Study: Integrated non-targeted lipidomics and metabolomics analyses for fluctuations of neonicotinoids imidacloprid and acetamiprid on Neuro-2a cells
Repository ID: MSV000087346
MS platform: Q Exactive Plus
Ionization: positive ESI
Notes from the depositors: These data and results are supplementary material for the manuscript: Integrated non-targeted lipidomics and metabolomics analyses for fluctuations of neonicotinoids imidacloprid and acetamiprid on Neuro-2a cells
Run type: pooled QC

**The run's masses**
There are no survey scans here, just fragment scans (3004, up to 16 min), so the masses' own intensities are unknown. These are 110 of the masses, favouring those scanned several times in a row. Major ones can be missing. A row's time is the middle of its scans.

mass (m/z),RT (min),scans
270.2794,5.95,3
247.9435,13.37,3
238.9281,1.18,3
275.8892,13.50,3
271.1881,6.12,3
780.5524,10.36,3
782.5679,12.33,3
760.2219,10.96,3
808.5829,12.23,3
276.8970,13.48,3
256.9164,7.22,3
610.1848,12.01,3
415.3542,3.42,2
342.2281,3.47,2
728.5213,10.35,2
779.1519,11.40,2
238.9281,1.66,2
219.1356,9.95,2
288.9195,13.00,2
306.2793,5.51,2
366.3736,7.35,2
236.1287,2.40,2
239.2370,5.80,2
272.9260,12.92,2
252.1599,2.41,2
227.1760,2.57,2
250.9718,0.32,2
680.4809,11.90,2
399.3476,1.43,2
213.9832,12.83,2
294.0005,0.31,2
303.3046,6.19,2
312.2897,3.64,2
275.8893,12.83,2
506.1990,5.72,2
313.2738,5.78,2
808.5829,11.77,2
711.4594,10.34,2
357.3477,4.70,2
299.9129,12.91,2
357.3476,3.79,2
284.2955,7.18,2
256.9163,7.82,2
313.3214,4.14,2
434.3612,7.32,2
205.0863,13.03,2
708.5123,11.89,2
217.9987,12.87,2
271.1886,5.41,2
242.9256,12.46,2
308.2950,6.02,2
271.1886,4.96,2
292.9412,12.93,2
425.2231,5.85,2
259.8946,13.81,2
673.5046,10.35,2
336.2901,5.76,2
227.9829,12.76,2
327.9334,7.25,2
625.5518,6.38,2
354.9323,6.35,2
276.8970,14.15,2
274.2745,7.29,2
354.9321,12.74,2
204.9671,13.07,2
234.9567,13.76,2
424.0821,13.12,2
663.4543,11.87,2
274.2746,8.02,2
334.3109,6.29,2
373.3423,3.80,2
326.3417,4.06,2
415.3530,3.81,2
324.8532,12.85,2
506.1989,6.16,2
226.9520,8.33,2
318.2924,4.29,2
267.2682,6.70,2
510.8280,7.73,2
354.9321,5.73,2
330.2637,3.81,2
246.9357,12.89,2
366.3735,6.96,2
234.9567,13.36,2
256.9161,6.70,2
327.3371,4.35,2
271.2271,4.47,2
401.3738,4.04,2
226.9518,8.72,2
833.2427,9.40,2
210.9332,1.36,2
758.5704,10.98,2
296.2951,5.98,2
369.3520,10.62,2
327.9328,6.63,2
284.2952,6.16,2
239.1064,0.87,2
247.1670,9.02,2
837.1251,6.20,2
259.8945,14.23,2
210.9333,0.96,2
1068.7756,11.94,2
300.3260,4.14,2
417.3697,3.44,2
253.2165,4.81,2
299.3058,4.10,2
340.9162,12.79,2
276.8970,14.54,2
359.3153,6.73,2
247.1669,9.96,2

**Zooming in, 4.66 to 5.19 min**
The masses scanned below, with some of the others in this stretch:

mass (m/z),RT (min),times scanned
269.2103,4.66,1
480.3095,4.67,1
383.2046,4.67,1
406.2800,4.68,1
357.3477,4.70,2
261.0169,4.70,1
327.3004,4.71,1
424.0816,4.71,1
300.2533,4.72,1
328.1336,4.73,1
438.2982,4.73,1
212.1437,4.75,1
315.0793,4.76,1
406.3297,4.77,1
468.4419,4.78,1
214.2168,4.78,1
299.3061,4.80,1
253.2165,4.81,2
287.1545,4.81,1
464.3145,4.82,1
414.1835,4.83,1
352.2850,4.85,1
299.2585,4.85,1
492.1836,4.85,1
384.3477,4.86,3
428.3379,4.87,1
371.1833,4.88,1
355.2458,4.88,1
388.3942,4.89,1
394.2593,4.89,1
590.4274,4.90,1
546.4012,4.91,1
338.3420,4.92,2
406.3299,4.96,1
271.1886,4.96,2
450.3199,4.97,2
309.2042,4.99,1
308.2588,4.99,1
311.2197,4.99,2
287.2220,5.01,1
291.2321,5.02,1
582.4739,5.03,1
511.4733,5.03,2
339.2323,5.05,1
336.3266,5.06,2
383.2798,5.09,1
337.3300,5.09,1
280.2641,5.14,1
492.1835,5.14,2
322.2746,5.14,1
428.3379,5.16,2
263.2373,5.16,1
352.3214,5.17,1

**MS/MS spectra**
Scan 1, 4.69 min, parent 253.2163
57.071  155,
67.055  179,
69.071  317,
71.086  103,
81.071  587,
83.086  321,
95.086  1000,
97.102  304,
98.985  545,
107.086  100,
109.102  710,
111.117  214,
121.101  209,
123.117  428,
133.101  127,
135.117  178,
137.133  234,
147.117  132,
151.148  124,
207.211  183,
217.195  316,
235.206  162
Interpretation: The ion is C16H29O2+. Confidence 1.00.

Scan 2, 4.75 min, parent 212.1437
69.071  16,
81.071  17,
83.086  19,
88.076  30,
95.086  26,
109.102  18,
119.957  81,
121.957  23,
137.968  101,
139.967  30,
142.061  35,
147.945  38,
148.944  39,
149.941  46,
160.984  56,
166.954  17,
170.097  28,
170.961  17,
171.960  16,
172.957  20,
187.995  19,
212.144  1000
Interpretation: Mass differences fit C3H6 to 170.097. Best ion formula, uncertain: C15H18N+.

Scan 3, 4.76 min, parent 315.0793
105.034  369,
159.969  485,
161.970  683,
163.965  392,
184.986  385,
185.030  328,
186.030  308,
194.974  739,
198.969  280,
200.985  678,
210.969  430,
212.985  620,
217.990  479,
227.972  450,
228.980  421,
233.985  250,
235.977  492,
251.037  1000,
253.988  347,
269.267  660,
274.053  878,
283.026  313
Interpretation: No formula scored well. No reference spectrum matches.

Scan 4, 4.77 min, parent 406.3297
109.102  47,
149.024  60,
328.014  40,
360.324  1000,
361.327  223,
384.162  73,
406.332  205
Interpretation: The ion is C23H45NNaO3+. This ion alone may not settle the call. Confidence 0.96.

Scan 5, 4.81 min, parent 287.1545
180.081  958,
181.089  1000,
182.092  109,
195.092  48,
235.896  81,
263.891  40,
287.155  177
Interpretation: Likely formula C20H18N2 ([M+H]+, ion C20H19N2+). Confidence 0.96.

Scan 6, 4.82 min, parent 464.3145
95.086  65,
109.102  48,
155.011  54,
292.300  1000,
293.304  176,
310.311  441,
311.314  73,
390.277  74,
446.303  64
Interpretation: Likely formula C23H46NO6P ([M+H]+, ion C23H47NO6P+). Confidence 0.96. Class: Glycerophospholipids.
Ranked candidates for C23H46NO6P [M+H]+: CCCCCC=CCC=CCCCCCCCCNCCOP(=O)(O)OCC(O)CO (in silico) 0.13; something else 0.87

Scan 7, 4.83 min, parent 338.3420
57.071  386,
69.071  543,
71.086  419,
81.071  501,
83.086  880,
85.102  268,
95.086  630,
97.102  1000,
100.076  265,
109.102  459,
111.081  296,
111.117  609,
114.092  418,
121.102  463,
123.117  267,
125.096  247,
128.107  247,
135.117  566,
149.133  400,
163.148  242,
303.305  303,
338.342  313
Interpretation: Peaks explained: 97.102 C7H13+, 83.086 C6H11+. The ion is C22H44NO+. Confidence 0.99. Class: Fatty Acyls.

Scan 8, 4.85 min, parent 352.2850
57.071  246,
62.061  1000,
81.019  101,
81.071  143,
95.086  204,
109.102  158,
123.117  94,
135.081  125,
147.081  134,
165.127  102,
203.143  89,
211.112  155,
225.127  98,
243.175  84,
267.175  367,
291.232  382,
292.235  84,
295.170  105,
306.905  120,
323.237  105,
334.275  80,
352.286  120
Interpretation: Likely formula C21H37NO3 ([M+H]+, ion C21H38NO3+). Confidence 0.98.
Ranked candidates for C21H37NO3 [M+H]+: CCCCCc1cc(C)c(CCCCCCCCC(=O)NCCO)o1 (in silico) 0.16; something else 0.84

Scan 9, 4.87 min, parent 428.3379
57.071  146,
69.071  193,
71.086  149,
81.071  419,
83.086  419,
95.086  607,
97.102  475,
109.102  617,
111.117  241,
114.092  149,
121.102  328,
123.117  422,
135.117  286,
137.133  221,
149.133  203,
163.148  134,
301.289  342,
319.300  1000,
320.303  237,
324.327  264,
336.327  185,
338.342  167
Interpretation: Assigned product ions: 319.300 C22H39O+, 123.117 C9H15+, 109.102 C8H13+, 97.102 C7H13+, 95.086 C7H11+, 81.071 C6H9+. The ion is C24H46NO5+. Confidence 0.98.

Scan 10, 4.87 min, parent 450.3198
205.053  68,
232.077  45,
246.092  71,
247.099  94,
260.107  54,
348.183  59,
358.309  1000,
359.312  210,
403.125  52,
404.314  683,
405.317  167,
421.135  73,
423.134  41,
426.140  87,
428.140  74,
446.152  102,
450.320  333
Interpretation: The ion is C24H45NNaO5+. This ion alone may not settle the call. Confidence 0.96.

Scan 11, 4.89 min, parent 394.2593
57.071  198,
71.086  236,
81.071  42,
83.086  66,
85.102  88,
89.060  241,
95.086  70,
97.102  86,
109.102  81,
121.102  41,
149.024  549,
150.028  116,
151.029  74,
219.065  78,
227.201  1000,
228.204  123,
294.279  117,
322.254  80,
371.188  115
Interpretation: Likely formula C22H32O5 ([M+NH4]+, ion C22H36NO5+). Confidence 0.92.

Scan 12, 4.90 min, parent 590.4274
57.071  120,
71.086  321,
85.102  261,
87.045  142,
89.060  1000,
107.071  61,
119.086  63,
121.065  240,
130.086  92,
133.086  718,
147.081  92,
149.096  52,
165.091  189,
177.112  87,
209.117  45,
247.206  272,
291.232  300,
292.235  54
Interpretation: The ion is C31H60NO9+. Confidence 1.00. Class: Phenol ethers.

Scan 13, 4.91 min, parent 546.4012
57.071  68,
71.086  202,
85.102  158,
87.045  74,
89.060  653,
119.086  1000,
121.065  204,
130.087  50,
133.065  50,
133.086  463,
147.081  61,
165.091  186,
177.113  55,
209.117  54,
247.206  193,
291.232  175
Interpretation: Likely formula C29H52O8 ([M+NH4]+, ion C29H56NO8+). Confidence 0.94. Class: Phenol ethers.
Ranked candidates for C29H52O8 [M+NH4]+: CCCCCCCCCc1ccc(OCCOCCOCCOCCOCCOCCOCCO)cc1 0.49; CCCCCCC(C)(C)c1ccc(OCCOCCOCCOCCOCCOCCOCCO)cc1 0.06; CCC(C)CCC(CC)c1ccc(OCCOCCOCCOCCOCCOCCOCCO)cc1 0.05; CC(C)CCCCCCc1ccc(OCCOCCOCCOCCOCCOCCOCCO)cc1 0.03; something else 0.37

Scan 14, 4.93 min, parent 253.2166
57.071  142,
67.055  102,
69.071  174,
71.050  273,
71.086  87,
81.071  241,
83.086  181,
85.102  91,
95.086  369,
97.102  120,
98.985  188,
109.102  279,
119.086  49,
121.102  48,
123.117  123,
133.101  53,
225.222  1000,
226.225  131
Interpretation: Fragment formulas: 225.222 C15H29O+, 109.102 C8H13+, 95.086 C7H11+, 83.086 C6H11+, 81.071 C6H9+, 71.050 C4H7O+. The ion is C16H29O2+. Confidence 1.00. Class: Fatty Acyls.

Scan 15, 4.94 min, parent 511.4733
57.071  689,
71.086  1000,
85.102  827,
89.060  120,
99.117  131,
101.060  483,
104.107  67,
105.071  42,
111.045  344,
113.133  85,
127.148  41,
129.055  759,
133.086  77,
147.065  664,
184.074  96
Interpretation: The ion is C32H63O4+. Confidence 0.98. Class: Fatty Acyls.

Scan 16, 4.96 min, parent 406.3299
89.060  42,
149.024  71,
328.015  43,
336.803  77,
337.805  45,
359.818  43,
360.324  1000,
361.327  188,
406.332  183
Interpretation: The ion is C23H45NNaO3+. This ion alone may not settle the call. Confidence 0.97.

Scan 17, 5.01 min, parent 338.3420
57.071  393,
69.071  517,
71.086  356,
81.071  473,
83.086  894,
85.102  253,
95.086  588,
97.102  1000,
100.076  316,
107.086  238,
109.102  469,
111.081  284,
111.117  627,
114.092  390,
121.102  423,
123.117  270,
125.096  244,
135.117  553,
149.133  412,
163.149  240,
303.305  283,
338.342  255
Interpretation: Peaks explained: 97.102 C7H13+, 83.086 C6H11+. The ion is C22H44NO+. Confidence 0.99. Class: Fatty Acyls.

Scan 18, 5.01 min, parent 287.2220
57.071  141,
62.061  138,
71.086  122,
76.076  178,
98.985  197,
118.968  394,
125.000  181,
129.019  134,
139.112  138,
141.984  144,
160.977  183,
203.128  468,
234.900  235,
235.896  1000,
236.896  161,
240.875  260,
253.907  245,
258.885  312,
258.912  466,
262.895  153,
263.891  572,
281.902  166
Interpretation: Peaks explained: 203.128 C10H19O4+, 139.112 C9H15O+, 71.086 C5H11+, 57.071 C4H9+. Likely formula C16H30O4 ([M+H]+, ion C16H31O4+). Much of the strong signal is not assigned to this ion.

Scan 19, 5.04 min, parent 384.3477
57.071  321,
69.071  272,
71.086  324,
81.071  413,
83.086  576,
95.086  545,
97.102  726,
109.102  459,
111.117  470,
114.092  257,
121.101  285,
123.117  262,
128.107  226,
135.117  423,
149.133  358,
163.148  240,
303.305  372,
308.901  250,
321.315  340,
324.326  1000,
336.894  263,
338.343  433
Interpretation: Peaks explained: 324.326 C21H42NO+, 111.117 C8H15+, 109.102 C8H13+, 97.102 C7H13+, 95.086 C7H11+, 83.086 C6H11+. The ion is C23H46NO3+. Confidence 0.99.

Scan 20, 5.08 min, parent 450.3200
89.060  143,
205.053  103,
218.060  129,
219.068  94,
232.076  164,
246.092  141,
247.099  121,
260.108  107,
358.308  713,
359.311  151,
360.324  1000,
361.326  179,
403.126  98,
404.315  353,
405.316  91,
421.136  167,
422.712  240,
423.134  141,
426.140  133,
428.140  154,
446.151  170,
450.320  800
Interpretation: The ion is C24H45NNaO5+. This ion alone may not settle the call. Confidence 0.96.

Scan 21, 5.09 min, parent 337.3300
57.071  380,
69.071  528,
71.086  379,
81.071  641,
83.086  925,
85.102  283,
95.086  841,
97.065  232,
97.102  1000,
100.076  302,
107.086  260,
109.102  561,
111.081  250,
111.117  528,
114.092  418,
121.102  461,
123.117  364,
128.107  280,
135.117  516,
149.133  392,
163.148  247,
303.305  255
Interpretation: Fragments with one fitting formula: 109.102 C8H13+, 97.102 C7H13+, 95.086 C7H11+, 83.086 C6H11+, 81.071 C6H9+. No formula scored well. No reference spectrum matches.

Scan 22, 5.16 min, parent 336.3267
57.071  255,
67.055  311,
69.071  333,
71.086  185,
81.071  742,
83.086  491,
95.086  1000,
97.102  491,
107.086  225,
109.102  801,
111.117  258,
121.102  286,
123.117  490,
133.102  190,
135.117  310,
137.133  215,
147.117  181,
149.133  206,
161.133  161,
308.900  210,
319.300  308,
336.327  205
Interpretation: Likely formula C22H41NO ([M+H]+, ion C22H42NO+). Confidence 0.92.

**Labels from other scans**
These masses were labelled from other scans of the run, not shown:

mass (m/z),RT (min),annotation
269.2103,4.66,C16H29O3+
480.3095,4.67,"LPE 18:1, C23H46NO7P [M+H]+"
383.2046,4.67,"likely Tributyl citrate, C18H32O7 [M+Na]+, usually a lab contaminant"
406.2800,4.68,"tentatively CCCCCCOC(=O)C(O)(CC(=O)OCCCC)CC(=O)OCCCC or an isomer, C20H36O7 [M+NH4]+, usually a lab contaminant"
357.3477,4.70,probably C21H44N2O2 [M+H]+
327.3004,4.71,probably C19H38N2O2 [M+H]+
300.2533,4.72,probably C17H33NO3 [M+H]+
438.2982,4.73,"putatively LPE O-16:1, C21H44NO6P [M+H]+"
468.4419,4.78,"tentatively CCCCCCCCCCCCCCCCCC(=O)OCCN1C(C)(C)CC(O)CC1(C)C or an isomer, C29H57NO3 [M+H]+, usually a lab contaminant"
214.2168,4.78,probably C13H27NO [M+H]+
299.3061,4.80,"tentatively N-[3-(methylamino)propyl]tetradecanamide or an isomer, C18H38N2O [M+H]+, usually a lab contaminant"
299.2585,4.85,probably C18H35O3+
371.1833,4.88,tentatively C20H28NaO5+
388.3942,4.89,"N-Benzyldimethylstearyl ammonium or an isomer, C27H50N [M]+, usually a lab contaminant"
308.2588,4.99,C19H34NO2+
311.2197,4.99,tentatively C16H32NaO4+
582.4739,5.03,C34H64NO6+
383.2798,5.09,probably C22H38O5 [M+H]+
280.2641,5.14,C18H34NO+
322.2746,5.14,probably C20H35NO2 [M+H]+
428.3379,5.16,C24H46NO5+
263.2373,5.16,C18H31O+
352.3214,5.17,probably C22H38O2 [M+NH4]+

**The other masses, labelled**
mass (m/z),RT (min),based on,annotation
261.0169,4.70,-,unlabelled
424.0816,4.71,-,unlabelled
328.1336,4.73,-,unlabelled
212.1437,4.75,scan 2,tentatively C15H18N+
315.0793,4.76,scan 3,unlabelled
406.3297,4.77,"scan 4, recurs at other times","probably C23H45NNaO3+ (perhaps background, or a peak's tail)"
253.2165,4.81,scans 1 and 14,C16H29O2+
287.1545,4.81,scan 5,probably C20H18N2 [M+H]+
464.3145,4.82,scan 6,probably C23H46NO6P [M+H]+
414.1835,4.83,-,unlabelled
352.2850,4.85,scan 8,probably C21H37NO3 [M+H]+
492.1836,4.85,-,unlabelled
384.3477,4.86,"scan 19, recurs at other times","C23H46NO3+ (perhaps background, or a peak's tail)"
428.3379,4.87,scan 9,C24H46NO5+
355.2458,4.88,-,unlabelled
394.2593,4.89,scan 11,probably C22H32O5 [M+NH4]+
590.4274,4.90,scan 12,C31H60NO9+
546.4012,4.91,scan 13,probably C29H52O8 [M+NH4]+
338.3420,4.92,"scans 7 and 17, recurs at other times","C22H44NO+ (perhaps background, or a peak's tail)"
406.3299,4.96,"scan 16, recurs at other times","probably C23H45NNaO3+ (perhaps background, or a peak's tail)"
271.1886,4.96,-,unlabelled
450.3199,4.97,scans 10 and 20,probably C24H45NNaO5+
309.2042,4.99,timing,probably [M+Na]+ of the molecule that gives 287.2220 (C16H30O4)
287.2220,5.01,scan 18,probably C16H30O4 [M+H]+ (the spectrum may be mixed)
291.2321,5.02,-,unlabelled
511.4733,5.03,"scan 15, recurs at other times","C32H63O4+ (perhaps background, or a peak's tail)"
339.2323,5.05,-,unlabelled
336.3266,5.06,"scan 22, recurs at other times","probably C22H41NO [M+H]+ (perhaps background, or a peak's tail)"
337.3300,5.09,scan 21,unlabelled
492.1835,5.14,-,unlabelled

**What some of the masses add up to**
- At 5.01 min, 2 masses probably come from one molecule, C16H30O4: 287.2220 [M+H]+ and 309.2042 [M+Na]+.